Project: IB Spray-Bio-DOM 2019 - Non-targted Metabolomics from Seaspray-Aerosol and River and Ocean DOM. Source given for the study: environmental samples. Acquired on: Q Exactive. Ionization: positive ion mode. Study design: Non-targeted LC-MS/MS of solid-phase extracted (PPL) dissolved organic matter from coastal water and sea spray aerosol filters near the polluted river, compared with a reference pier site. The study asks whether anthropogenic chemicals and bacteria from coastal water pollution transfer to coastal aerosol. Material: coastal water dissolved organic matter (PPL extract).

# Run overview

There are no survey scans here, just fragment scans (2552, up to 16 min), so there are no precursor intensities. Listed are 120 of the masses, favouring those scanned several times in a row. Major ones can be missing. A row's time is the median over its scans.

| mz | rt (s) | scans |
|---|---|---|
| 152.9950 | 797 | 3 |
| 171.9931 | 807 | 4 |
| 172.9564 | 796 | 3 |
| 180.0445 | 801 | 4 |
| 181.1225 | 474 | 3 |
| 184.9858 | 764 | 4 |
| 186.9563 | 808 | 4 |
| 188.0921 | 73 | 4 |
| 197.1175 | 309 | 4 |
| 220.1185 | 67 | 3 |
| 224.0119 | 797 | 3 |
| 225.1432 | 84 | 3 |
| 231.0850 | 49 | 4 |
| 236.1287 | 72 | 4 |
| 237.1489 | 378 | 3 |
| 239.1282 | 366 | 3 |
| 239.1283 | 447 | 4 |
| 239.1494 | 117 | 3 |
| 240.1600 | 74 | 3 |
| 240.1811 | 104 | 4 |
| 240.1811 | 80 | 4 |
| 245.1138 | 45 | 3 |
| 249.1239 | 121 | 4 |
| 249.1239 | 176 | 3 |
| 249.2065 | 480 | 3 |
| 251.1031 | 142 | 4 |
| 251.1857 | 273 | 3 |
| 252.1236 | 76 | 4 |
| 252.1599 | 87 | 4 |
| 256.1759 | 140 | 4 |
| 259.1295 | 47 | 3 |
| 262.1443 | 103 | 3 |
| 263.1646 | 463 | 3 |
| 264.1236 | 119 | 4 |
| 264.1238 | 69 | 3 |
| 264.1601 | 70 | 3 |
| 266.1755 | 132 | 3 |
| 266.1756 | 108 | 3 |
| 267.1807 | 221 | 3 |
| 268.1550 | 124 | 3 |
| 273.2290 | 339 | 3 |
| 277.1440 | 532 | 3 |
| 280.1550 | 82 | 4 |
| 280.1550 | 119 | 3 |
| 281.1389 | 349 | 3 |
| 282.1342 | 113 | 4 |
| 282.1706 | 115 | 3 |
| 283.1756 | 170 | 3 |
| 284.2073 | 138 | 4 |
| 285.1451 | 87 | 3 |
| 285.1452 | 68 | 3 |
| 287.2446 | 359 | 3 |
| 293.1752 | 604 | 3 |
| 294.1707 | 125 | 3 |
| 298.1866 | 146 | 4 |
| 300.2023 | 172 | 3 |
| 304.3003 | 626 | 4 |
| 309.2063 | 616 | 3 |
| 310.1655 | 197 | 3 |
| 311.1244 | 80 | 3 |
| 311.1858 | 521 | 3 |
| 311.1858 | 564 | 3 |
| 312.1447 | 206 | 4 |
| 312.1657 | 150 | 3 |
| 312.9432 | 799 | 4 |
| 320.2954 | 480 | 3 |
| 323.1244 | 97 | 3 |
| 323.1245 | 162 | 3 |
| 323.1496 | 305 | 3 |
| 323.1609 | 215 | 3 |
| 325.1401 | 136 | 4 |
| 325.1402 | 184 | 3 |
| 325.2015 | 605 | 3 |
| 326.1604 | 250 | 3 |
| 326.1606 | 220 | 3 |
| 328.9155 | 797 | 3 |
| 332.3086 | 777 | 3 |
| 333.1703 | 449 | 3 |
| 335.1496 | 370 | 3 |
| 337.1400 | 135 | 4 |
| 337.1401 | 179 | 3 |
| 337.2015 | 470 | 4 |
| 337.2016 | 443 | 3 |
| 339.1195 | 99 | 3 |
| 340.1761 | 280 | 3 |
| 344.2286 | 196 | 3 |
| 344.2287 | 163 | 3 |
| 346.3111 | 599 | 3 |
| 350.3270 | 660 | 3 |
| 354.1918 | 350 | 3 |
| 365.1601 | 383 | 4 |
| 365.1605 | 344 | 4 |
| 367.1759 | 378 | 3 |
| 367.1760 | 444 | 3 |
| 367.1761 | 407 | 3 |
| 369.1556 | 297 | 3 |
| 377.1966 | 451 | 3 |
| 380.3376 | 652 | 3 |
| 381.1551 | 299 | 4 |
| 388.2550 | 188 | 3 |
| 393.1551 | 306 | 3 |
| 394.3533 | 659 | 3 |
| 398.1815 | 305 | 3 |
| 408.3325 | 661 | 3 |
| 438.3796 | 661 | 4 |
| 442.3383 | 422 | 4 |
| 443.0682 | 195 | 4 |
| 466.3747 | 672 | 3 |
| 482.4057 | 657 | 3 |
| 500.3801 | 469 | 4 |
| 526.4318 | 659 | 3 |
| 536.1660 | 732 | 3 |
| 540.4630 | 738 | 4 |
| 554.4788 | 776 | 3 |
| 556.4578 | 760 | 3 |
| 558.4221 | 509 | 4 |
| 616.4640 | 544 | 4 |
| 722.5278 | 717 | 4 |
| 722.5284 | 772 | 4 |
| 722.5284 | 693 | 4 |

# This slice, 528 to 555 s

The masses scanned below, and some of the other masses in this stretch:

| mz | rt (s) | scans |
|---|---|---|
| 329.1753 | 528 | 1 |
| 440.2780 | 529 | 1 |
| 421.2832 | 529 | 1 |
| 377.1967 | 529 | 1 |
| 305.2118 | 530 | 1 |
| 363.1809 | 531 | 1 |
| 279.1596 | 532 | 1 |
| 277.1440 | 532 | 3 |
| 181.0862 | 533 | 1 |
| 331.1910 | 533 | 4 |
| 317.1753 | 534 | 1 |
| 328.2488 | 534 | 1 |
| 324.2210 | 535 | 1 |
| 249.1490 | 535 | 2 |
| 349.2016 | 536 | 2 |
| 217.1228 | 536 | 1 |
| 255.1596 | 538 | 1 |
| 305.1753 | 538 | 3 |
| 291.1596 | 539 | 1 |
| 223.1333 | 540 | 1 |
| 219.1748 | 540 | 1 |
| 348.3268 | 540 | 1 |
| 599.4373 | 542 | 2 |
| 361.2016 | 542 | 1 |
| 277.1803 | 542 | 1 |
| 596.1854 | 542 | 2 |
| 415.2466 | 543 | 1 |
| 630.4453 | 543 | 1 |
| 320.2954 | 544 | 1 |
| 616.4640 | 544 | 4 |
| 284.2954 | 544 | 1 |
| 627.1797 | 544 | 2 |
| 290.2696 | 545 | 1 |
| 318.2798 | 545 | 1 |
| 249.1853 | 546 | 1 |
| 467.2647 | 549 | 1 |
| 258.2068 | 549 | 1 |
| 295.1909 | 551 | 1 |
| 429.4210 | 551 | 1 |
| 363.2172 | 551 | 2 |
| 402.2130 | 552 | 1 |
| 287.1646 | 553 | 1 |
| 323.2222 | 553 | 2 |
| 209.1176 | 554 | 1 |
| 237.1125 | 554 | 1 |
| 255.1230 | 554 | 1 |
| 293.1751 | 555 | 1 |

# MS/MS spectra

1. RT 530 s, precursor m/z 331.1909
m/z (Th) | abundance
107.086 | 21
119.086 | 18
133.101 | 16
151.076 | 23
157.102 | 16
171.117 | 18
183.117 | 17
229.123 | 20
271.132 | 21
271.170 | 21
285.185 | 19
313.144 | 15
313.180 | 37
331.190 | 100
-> The ion is C20H27O4+. Possibly formed in the source.
Peak assignments:
  107.086 C8H11+
  119.086 C9H11+
  133.101 C10H13+ (loss of C10H14O4)
  151.076 C9H11O2+ (loss of C11H16O2)
  157.102 C12H13+ (loss of C8H14O4)
  171.117 C13H15+ (loss of C7H12O4)
  183.117 C14H15+ (loss of C6H12O4)
  229.123 C15H17O2+ (loss of C5H10O2)
  271.132 C17H19O3+ (loss of C3H8O)
  271.170 C18H23O2+ (loss of C2H4O2)
  285.185 C19H25O2+ (loss of CH2O2)
  313.180 C20H25O3+ (loss of H2O)
  331.190 precursor

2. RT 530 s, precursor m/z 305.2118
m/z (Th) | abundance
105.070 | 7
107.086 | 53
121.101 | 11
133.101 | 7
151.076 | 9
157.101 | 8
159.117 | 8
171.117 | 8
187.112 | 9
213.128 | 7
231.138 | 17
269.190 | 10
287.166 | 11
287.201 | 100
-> Ion C19H29O3+, likely [M+H]+ of C19H28O3; structure open.
Peak assignments:
  105.070 C8H9+
  107.086 C8H11+ (loss of C11H18O3)
  121.101 C9H13+ (loss of C10H16O3)
  133.101 C10H13+ (loss of C9H16O3)
  151.076 C9H11O2+ (loss of C10H18O)
  157.101 C12H13+ (loss of C7H16O3)
  159.117 C12H15+ (loss of C7H14O3)
  171.117 C13H15+ (loss of C6H14O3)
  187.112 C13H15O+ (loss of C6H14O2)
  231.138 C15H19O2+ (loss of C4H10O)
  269.190 C19H25O+ (loss of 2 H2O)
  287.201 C19H27O2+ (loss of H2O)

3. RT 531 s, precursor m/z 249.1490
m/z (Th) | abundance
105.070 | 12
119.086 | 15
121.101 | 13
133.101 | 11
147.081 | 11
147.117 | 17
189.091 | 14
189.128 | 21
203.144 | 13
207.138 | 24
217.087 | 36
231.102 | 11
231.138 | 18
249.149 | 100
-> Ion C15H21O3+, likely [M+H]+ of C15H20O3; structure open.
Peak assignments:
  105.070 C8H9+ (loss of C7H12O3)
  119.086 C9H11+ (loss of C6H10O3)
  121.101 C9H13+ (loss of C6H8O3)
  133.101 C10H13+ (loss of C5H8O3)
  147.081 C10H11O+ (loss of C5H10O2)
  147.117 C11H15+ (loss of C4H6O3)
  189.091 C12H13O2+ (loss of C3H8O)
  189.128 C13H17O+ (loss of C2H4O2)
  203.144 C14H19O+ (loss of CH2O2)
  207.138 C13H19O2+ (loss of C2H2O)
  231.138 C15H19O2+ (loss of H2O)
  249.149 precursor

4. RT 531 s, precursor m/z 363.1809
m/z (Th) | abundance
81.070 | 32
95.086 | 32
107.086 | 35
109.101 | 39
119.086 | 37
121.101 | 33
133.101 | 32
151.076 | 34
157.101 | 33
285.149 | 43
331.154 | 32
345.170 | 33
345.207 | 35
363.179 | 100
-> Ion C20H27O6+, likely [M+H]+ of C20H26O6; structure open.
Peak assignments:
  81.070 C6H9+
  95.086 C7H11+
  107.086 C8H11+
  109.101 C8H13+
  119.086 C9H11+
  121.101 C9H13+
  133.101 C10H13+
  151.076 C9H11O2+
  157.101 C12H13+
  285.149 C18H21O3+ (loss of C2H6O3)
  331.154 C19H23O5+ (loss of CH4O)
  345.170 C20H25O5+ (loss of H2O)
  363.179 precursor

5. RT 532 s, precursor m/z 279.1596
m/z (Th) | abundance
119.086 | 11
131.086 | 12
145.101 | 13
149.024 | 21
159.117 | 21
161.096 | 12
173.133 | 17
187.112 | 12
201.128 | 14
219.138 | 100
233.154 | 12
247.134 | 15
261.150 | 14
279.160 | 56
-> The ion is C16H23O4+.
Peak assignments:
  119.086 C9H11+ (loss of C7H12O4)
  131.086 C10H11+ (loss of C6H12O4)
  145.101 C11H13+ (loss of C5H10O4)
  149.024 C8H5O3+ (loss of C8H18O)
  159.117 C12H15+ (loss of C4H8O4)
  161.096 C11H13O+ (loss of C5H10O3)
  173.133 C13H17+ (loss of C3H6O4)
  187.112 C13H15O+ (loss of C3H8O3)
  201.128 C14H17O+ (loss of C2H6O3)
  219.138 C14H19O2+ (loss of C2H4O2)
  233.154 C15H21O2+ (loss of CH2O2)
  247.134 C15H19O3+ (loss of CH4O)
  261.150 C16H21O3+ (loss of H2O)
  279.160 precursor

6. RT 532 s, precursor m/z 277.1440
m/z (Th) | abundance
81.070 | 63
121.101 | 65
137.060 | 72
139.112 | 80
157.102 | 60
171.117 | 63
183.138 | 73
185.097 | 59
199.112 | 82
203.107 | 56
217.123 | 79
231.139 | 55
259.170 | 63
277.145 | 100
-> The ion is C16H21O4+.
Peak assignments:
  81.070 C6H9+ (loss of C10H12O4)
  121.101 C9H13+ (loss of C7H8O4)
  137.060 C8H9O2+ (loss of C8H12O2)
  139.112 C9H15O+ (loss of C7H6O3)
  157.102 C12H13+ (loss of C4H8O4)
  171.117 C13H15+ (loss of C3H6O4)
  185.097 C13H13O+ (loss of C3H8O3)
  199.112 C14H15O+ (loss of C2H6O3)
  203.107 C13H15O2+ (loss of C3H6O2)
  217.123 C14H17O2+ (loss of C2H4O2)
  231.139 C15H19O2+ (loss of CH2O2)
  277.145 precursor

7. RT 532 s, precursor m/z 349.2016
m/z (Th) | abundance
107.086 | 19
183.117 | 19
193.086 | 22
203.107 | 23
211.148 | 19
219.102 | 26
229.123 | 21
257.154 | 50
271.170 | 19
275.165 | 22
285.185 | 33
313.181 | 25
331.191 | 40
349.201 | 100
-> Ion C20H29O5+, likely [M+H]+ of C20H28O5; structure open.
Peak assignments:
  107.086 C8H11+
  183.117 C14H15+ (loss of C6H14O5)
  193.086 C11H13O3+ (loss of C9H16O2)
  203.107 C13H15O2+ (loss of C7H14O3)
  211.148 C16H19+ (loss of C4H10O5)
  219.102 C13H15O3+ (loss of C7H14O2)
  229.123 C15H17O2+ (loss of C5H12O3)
  257.154 C17H21O2+ (loss of C3H8O3)
  271.170 C18H23O2+ (loss of C2H6O3)
  275.165 C17H23O3+ (loss of C3H6O2)
  285.185 C19H25O2+ (loss of CH2O2 + H2O)
  313.181 C20H25O3+ (loss of 2 H2O)
  331.191 C20H27O4+ (loss of H2O)
  349.201 precursor

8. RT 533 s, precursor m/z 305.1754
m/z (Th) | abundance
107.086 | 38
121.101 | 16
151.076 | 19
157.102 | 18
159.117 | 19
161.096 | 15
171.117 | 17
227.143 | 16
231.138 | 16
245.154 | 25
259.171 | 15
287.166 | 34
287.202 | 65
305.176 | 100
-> The ion is C18H25O4+.
Peak assignments:
  107.086 C8H11+ (loss of C10H14O4)
  121.101 C9H13+ (loss of C9H12O4)
  151.076 C9H11O2+ (loss of C9H14O2)
  157.102 C12H13+ (loss of C6H12O4)
  159.117 C12H15+ (loss of C6H10O4)
  161.096 C11H13O+ (loss of C7H12O3)
  171.117 C13H15+ (loss of C5H10O4)
  227.143 C16H19O+ (loss of C2H6O3)
  231.138 C15H19O2+ (loss of C3H6O2)
  245.154 C16H21O2+ (loss of C2H4O2)
  305.176 precursor

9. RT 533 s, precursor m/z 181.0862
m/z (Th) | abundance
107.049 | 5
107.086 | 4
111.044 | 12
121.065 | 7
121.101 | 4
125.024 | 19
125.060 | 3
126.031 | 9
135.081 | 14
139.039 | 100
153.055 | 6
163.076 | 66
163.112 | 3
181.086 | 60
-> Ion C10H13O3+, likely [M+H]+ of C10H12O3; structure open.
Peak assignments:
  107.049 C7H7O+ (loss of C3H6O2)
  111.044 C6H7O2+ (loss of C4H6O)
  121.065 C8H9O+ (loss of C2H4O2)
  125.024 C6H5O3+ (loss of C4H8)
  135.081 C9H11O+ (loss of CH2O2)
  139.039 C7H7O3+ (loss of C3H6)
  153.055 C8H9O3+ (loss of C2H4)
  163.076 C10H11O2+ (loss of H2O)
  181.086 precursor

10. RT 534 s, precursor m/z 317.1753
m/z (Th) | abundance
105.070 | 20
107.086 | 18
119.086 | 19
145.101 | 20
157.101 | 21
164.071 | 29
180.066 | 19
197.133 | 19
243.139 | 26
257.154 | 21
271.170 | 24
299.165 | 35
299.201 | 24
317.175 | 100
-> Ion formula probably C19H25O4+.
Peak assignments:
  105.070 C8H9+
  107.086 C8H11+
  119.086 C9H11+ (loss of C10H14O4)
  145.101 C11H13+ (loss of C8H12O4)
  157.101 C12H13+ (loss of C7H12O4)
  197.133 C15H17+ (loss of C4H8O4)
  243.139 C16H19O2+ (loss of C3H6O2)
  257.154 C17H21O2+ (loss of C2H4O2)
  271.170 C18H23O2+ (loss of CH2O2)
  299.165 C19H23O3+ (loss of H2O)
  317.175 precursor

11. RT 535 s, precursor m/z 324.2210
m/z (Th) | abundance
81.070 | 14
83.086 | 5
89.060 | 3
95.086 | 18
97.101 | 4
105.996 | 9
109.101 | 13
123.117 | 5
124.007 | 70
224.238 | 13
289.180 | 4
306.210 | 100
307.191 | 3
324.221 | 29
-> Ion C15H34NO4S+, likely [M+H]+ of C15H33NO4S; structure open. Class: Organic sulfonic acids and derivatives.
Peak assignments:
  81.070 C6H9+
  83.086 C6H11+
  95.086 C7H11+
  97.101 C7H13+
  105.996 C2H4NO2S+
  109.101 C8H13+
  123.117 C9H15+
  124.007 C2H6NO3S+
  224.238 C15H30N+
  306.210 C15H32NO3S+ (loss of H2O)
  324.221 precursor
Candidates for C15H33NO4S [M+H]+, with the chance of each:
  13% CCCCCCCCCCCCC(O)C(N)CS(=O)(=O)O (in silico)
  3% CC(C)CCCCCCCCCC(O)C(N)CS(=O)(=O)O (in silico)
  84% other

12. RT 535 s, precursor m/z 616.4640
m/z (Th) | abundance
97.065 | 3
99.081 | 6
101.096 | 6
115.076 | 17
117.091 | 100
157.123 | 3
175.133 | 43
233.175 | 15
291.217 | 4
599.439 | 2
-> PPG (10), CC(O)COC(C)COC(C)COC(C)COC(C)COC(C)COC(C)COC(C)COC(C)COC(C)CO or a close isomer (C30H62O11, [M+NH4]+). Class: Organooxygen compounds.
Peak assignments:
  99.081 C6H11O+
  101.096 C6H13O+
  115.076 C6H11O2+
  117.091 C6H13O2+
  175.133 C9H19O3+
  233.175 C12H25O4+
  291.217 C15H31O5+
Candidates for C30H62O11 [M+NH4]+, with the chance of each:
  48% PPG (10), CC(O)COC(C)COC(C)COC(C)COC(C)COC(C)COC(C)COC(C)COC(C)COC(C)CO
  10% CC(O)COC(C)COC(C)COC(C)COC(C)COCC(C)OCC(C)OCC(C)OCC(C)OCC(C)O
  42% other

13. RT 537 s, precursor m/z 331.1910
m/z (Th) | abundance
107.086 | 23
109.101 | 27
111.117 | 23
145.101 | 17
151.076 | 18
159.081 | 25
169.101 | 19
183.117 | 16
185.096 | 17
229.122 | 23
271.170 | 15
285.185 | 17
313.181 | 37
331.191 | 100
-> The ion is C20H27O4+.
Peak assignments:
  107.086 C8H11+
  109.101 C8H13+
  111.117 C8H15+
  145.101 C11H13+ (loss of C9H14O4)
  151.076 C9H11O2+ (loss of C11H16O2)
  159.081 C11H11O+ (loss of C9H16O3)
  169.101 C13H13+ (loss of C7H14O4)
  183.117 C14H15+ (loss of C6H12O4)
  185.096 C13H13O+ (loss of C7H14O3)
  229.122 C15H17O2+ (loss of C5H10O2)
  271.170 C18H23O2+ (loss of C2H4O2)
  285.185 C19H25O2+ (loss of CH2O2)
  313.181 C20H25O3+ (loss of H2O)
  331.191 precursor

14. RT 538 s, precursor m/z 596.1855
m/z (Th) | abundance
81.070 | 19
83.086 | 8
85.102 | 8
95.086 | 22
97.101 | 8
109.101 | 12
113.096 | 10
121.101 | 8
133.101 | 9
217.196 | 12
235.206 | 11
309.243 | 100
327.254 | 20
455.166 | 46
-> Precursor loses C2H8NO4P to 455.166. Fragments with one fitting formula: 133.101 C10H13+, 121.101 C9H13+, 113.096 C7H13O+, 109.101 C8H13+, 97.101 C7H13+, 95.086 C7H11+, 85.102 C6H13+, 83.086 C6H11+, 81.070 C6H9+. Formula: undetermined. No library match.

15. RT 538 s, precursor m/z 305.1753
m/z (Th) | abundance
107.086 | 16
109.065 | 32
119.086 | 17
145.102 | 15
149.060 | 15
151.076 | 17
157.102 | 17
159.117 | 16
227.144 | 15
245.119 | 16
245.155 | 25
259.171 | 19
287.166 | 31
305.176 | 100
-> The ion is C18H25O4+.
Peak assignments:
  107.086 C8H11+ (loss of C10H14O4)
  109.065 C7H9O+ (loss of C11H16O3)
  119.086 C9H11+ (loss of C9H14O4)
  145.102 C11H13+ (loss of C7H12O4)
  149.060 C9H9O2+ (loss of C9H16O2)
  151.076 C9H11O2+ (loss of C9H14O2)
  157.102 C12H13+ (loss of C6H12O4)
  159.117 C12H15+ (loss of C6H10O4)
  227.144 C16H19O+ (loss of C2H6O3)
  245.119 C15H17O3+ (loss of C3H8O)
  245.155 C16H21O2+ (loss of C2H4O2)
  259.171 C17H23O2+ (loss of CH2O2)
  305.176 precursor

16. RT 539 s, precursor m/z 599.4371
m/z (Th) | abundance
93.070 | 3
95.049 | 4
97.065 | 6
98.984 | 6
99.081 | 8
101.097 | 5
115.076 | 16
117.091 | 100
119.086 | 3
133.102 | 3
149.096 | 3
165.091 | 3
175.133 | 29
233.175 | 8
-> Comes out with scan 12, and together they fit one molecule, C30H62O11, as [M+NH4]+ there and [M+H]+ here. PPG (10), CC(O)COC(C)COC(C)COC(C)COC(C)COC(C)COC(C)COC(C)COC(C)COC(C)CO or a close isomer (C30H62O11, [M+H]+). Class: Organooxygen compounds.
Peak assignments:
  97.065 C6H9O+
  99.081 C6H11O+
  101.097 C6H13O+
  115.076 C6H11O2+
  117.091 C6H13O2+
  175.133 C9H19O3+
  233.175 C12H25O4+
Candidates for C30H62O11 [M+H]+, with the chance of each:
  49% PPG (10), CC(O)COC(C)COC(C)COC(C)COC(C)COC(C)COC(C)COC(C)COC(C)COC(C)CO
  9% CC(O)COC(C)COC(C)COC(C)COC(C)COCC(C)OCC(C)OCC(C)OCC(C)OCC(C)O
  42% other

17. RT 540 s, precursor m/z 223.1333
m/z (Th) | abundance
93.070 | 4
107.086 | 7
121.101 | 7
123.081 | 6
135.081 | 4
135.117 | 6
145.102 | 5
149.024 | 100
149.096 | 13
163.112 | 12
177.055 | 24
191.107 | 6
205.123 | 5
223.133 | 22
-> Ion C13H19O3+, likely [M+H]+ of C13H18O3; structure open. Some main peaks are unassigned, so the spectrum may be mixed.

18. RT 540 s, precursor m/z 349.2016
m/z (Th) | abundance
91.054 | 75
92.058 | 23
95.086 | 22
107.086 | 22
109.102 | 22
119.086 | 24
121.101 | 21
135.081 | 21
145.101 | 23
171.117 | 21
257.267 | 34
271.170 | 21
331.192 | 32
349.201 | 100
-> Ion C20H29O5+, likely [M+H]+ of C20H28O5; structure open.
Peak assignments:
  91.054 C7H7+
  95.086 C7H11+
  107.086 C8H11+
  109.102 C8H13+
  119.086 C9H11+
  121.101 C9H13+
  135.081 C9H11O+
  145.101 C11H13+
  171.117 C13H15+ (loss of C7H14O5)
  271.170 C18H23O2+ (loss of C2H6O3)
  349.201 precursor

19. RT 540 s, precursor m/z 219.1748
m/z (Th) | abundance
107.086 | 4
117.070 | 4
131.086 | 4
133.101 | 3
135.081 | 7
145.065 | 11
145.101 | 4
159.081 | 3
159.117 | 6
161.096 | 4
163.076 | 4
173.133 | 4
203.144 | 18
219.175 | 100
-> The ion is C15H23O+.
Peak assignments:
  107.086 C8H11+ (loss of C7H12O)
  117.070 C9H9+ (loss of C6H14O)
  131.086 C10H11+ (loss of C5H12O)
  133.101 C10H13+ (loss of C5H10O)
  135.081 C9H11O+ (loss of C6H12)
  145.101 C11H13+ (loss of C4H10O)
  159.117 C12H15+ (loss of C3H8O)
  161.096 C11H13O+ (loss of C4H10)
  173.133 C13H17+ (loss of C2H6O)
  203.144 C14H19O+ (loss of CH4)
  219.175 precursor

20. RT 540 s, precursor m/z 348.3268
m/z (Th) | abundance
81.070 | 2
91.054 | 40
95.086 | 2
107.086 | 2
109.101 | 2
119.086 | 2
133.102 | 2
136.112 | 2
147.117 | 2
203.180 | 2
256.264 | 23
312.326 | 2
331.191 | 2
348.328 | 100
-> Ion C23H42NO+, likely [M]+ of C23H42NO; structure open. Class: Benzene and substituted derivatives.
Peak assignments:
  81.070 C6H9+
  91.054 C7H7+
  95.086 C7H11+
  107.086 C8H11+
  109.101 C8H13+
  133.102 C10H13+
  147.117 C11H15+
  203.180 C15H23+ (loss of C8H19NO)
  256.264 C16H34NO+ (loss of C7H8)
  348.328 precursor

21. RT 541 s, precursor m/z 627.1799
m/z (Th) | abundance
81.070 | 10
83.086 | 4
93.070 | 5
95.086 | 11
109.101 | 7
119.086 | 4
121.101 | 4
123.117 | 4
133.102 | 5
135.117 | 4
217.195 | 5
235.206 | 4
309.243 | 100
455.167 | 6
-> Fragments with one fitting formula: 133.102 C10H13+, 109.101 C8H13+, 95.086 C7H11+, 81.070 C6H9+. Formula: undetermined. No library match.

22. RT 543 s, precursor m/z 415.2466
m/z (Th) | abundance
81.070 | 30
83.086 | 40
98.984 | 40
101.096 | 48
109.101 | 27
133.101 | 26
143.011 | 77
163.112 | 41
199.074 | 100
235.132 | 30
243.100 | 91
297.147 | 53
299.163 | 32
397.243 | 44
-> [M+H]+ of C18H39O8P; probably bis(2-butoxyethyl) 2-(3-hydroxybutoxy)ethyl phosphate, CCCCOCCOP(=O)(OCCOCCCC)OCCOCCC(C)O or a near isomer.
Peak assignments:
  81.070 C6H9+
  83.086 C6H11+
  98.984 H4O4P+
  101.096 C6H13O+
  109.101 C8H13+
  133.101 C10H13+
  143.011 C2H8O5P+
  163.112 C11H15O+
  199.074 C6H16O5P+
  243.100 C8H20O6P+ (loss of C10H20O2)
  297.147 C12H26O6P+ (loss of C6H14O2)
  299.163 C12H28O6P+ (loss of C6H12O2)

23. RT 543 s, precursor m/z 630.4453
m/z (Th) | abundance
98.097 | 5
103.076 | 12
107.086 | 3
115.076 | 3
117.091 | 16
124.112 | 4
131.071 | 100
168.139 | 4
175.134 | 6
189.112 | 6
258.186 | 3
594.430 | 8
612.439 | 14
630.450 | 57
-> Fragments with one fitting formula: 131.071 C6H11O3+, 117.091 C6H13O2+, 103.076 C5H11O2+, 98.097 C6H12N+. Formula: undetermined. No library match.

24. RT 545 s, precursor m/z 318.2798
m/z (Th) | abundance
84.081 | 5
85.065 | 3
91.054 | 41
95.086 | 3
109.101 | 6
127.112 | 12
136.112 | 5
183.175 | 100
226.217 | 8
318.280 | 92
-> Ion C21H36NO+, likely [M]+ of C21H36NO; structure open. Class: Benzene and substituted derivatives.
Peak assignments:
  84.081 C5H10N+
  91.054 C7H7+
  109.101 C8H13+
  127.112 C8H15O+ (loss of C13H21N)
  136.112 C9H14N+ (loss of C12H22O)
  183.175 C12H23O+ (loss of C9H13N)
  226.217 C14H28NO+ (loss of C7H8)
  318.280 precursor
Candidates for C21H36NO [M]+, with the chance of each:
  19% CCCCCCCC(=O)CCCC[N+](C)(C)Cc1ccccc1 (in silico)
  81% other

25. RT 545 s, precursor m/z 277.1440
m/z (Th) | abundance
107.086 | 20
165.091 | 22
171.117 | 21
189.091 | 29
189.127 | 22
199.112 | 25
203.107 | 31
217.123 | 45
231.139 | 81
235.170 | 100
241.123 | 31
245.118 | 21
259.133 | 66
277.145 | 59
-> The ion is C16H21O4+.
Peak assignments:
  107.086 C8H11+ (loss of C8H10O4)
  165.091 C10H13O2+ (loss of C6H8O2)
  171.117 C13H15+ (loss of C3H6O4)
  189.091 C12H13O2+ (loss of C4H8O2)
  189.127 C13H17O+ (loss of C3H4O3)
  199.112 C14H15O+ (loss of C2H6O3)
  203.107 C13H15O2+ (loss of C3H6O2)
  217.123 C14H17O2+ (loss of C2H4O2)
  231.139 C15H19O2+ (loss of CH2O2)
  241.123 C16H17O2+ (loss of 2 H2O)
  245.118 C15H17O3+ (loss of CH4O)
  259.133 C16H19O3+ (loss of H2O)
  277.145 precursor

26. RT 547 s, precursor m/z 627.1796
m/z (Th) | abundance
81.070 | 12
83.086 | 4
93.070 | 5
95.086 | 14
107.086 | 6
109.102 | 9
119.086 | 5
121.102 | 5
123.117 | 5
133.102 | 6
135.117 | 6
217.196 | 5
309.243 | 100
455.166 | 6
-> Fragments with one fitting formula: 135.117 C10H15+, 133.102 C10H13+, 123.117 C9H15+, 109.102 C8H13+, 107.086 C8H11+, 95.086 C7H11+, 81.070 C6H9+. Formula candidates: C24H35O19+, score 0.22. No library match.

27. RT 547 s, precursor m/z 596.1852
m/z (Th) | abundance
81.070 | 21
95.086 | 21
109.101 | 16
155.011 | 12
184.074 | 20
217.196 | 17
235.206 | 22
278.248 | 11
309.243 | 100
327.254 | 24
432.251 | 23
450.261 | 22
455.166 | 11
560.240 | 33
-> Precursor loses C2H8NO4P to 455.166. Fragments with one fitting formula: 109.101 C8H13+, 95.086 C7H11+, 81.070 C6H9+. Formula: undetermined. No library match.

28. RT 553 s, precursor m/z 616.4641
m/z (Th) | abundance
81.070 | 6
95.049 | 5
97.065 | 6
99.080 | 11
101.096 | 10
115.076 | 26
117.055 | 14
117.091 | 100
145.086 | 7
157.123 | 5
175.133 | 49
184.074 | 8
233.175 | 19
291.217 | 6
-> [M+NH4]+ of C30H62O11; probably PPG (10), CC(O)COC(C)COC(C)COC(C)COC(C)COC(C)COC(C)COC(C)COC(C)COC(C)CO or a near isomer. Class: Organooxygen compounds.
Peak assignments:
  81.070 C6H9+
  95.049 C6H7O+
  97.065 C6H9O+
  99.080 C6H11O+
  101.096 C6H13O+
  115.076 C6H11O2+
  117.055 C5H9O3+
  117.091 C6H13O2+
  145.086 C7H13O3+
  157.123 C9H17O2+
  175.133 C9H19O3+
  233.175 C12H25O4+
  291.217 C15H31O5+
Candidates for C30H62O11 [M+NH4]+, with the chance of each:
  45% PPG (10), CC(O)COC(C)COC(C)COC(C)COC(C)COC(C)COC(C)COC(C)COC(C)COC(C)CO
  5% CC(O)COC(C)COC(C)COC(C)COC(C)COCC(C)OCC(C)OCC(C)OCC(C)OCC(C)O
  50% other

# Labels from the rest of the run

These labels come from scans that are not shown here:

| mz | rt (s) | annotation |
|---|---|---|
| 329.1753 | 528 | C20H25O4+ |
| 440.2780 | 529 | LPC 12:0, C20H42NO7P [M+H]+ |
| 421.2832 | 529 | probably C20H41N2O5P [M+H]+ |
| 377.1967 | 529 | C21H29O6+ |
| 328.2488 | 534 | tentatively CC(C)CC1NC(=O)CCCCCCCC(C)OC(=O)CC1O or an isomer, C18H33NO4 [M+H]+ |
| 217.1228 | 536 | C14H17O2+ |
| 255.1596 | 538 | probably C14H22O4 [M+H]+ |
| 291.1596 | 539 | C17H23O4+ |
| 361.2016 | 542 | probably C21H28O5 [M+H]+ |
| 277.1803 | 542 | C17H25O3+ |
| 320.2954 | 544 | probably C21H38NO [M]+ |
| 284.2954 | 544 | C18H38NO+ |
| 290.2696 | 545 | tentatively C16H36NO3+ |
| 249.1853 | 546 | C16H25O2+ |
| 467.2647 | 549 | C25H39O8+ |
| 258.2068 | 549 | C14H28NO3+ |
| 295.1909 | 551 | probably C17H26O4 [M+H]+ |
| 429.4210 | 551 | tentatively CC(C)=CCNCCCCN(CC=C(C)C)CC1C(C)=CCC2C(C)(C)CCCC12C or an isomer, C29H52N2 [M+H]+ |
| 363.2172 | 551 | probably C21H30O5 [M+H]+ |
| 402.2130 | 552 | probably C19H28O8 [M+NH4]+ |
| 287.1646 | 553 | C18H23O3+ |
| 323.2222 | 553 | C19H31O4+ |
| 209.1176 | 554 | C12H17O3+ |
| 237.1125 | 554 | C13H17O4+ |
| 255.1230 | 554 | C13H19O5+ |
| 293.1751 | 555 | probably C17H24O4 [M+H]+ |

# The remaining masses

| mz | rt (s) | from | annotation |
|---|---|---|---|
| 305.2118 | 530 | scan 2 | probably C19H28O3 [M+H]+ |
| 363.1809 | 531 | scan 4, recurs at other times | probably C20H26O6 [M+H]+ (perhaps background, or a peak's tail) |
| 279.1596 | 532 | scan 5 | C16H23O4+ |
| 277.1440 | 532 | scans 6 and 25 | C16H21O4+ |
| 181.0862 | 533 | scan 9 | probably C10H12O3 [M+H]+ |
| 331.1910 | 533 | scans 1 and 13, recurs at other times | C20H27O4+ (perhaps background, or a peak's tail) |
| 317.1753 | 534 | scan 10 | tentatively C19H25O4+ |
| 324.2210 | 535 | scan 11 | probably C15H33NO4S [M+H]+ |
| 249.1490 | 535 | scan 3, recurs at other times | probably C15H20O3 [M+H]+ (perhaps background, or a peak's tail) |
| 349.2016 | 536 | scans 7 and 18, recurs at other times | probably C20H28O5 [M+H]+ (perhaps background, or a peak's tail) |
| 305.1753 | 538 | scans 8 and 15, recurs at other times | C18H25O4+ (perhaps background, or a peak's tail) |
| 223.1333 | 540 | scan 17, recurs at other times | probably C13H18O3 [M+H]+ (the spectrum may be mixed) (perhaps background, or a peak's tail) |
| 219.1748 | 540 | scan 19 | C15H23O+ |
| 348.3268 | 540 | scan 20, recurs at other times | probably C23H42NO [M]+ (perhaps background, or a peak's tail) |
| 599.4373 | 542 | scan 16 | PPG (10) or an isomer, C30H62O11 [M+H]+, usually a lab contaminant |
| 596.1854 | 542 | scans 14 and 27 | unassigned |
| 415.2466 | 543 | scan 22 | likely bis(2-butoxyethyl) 2-(3-hydroxybutoxy)ethyl phosphate or an isomer, C18H39O8P [M+H]+, usually a lab contaminant |
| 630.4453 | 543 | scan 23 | unassigned |
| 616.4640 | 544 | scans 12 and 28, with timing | probably [M+NH4]+ of the molecule that gives 599.4373 (PPG (10) or an isomer), usually a lab contaminant |
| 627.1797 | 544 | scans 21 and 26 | unassigned |
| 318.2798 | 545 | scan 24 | probably C21H36NO [M]+ |

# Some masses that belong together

- At 542 s, 2 masses probably come from one molecule, PPG (10) or an isomer (C30H62O11), usually a lab contaminant: 599.4373 [M+H]+ and 616.4640 [M+NH4]+.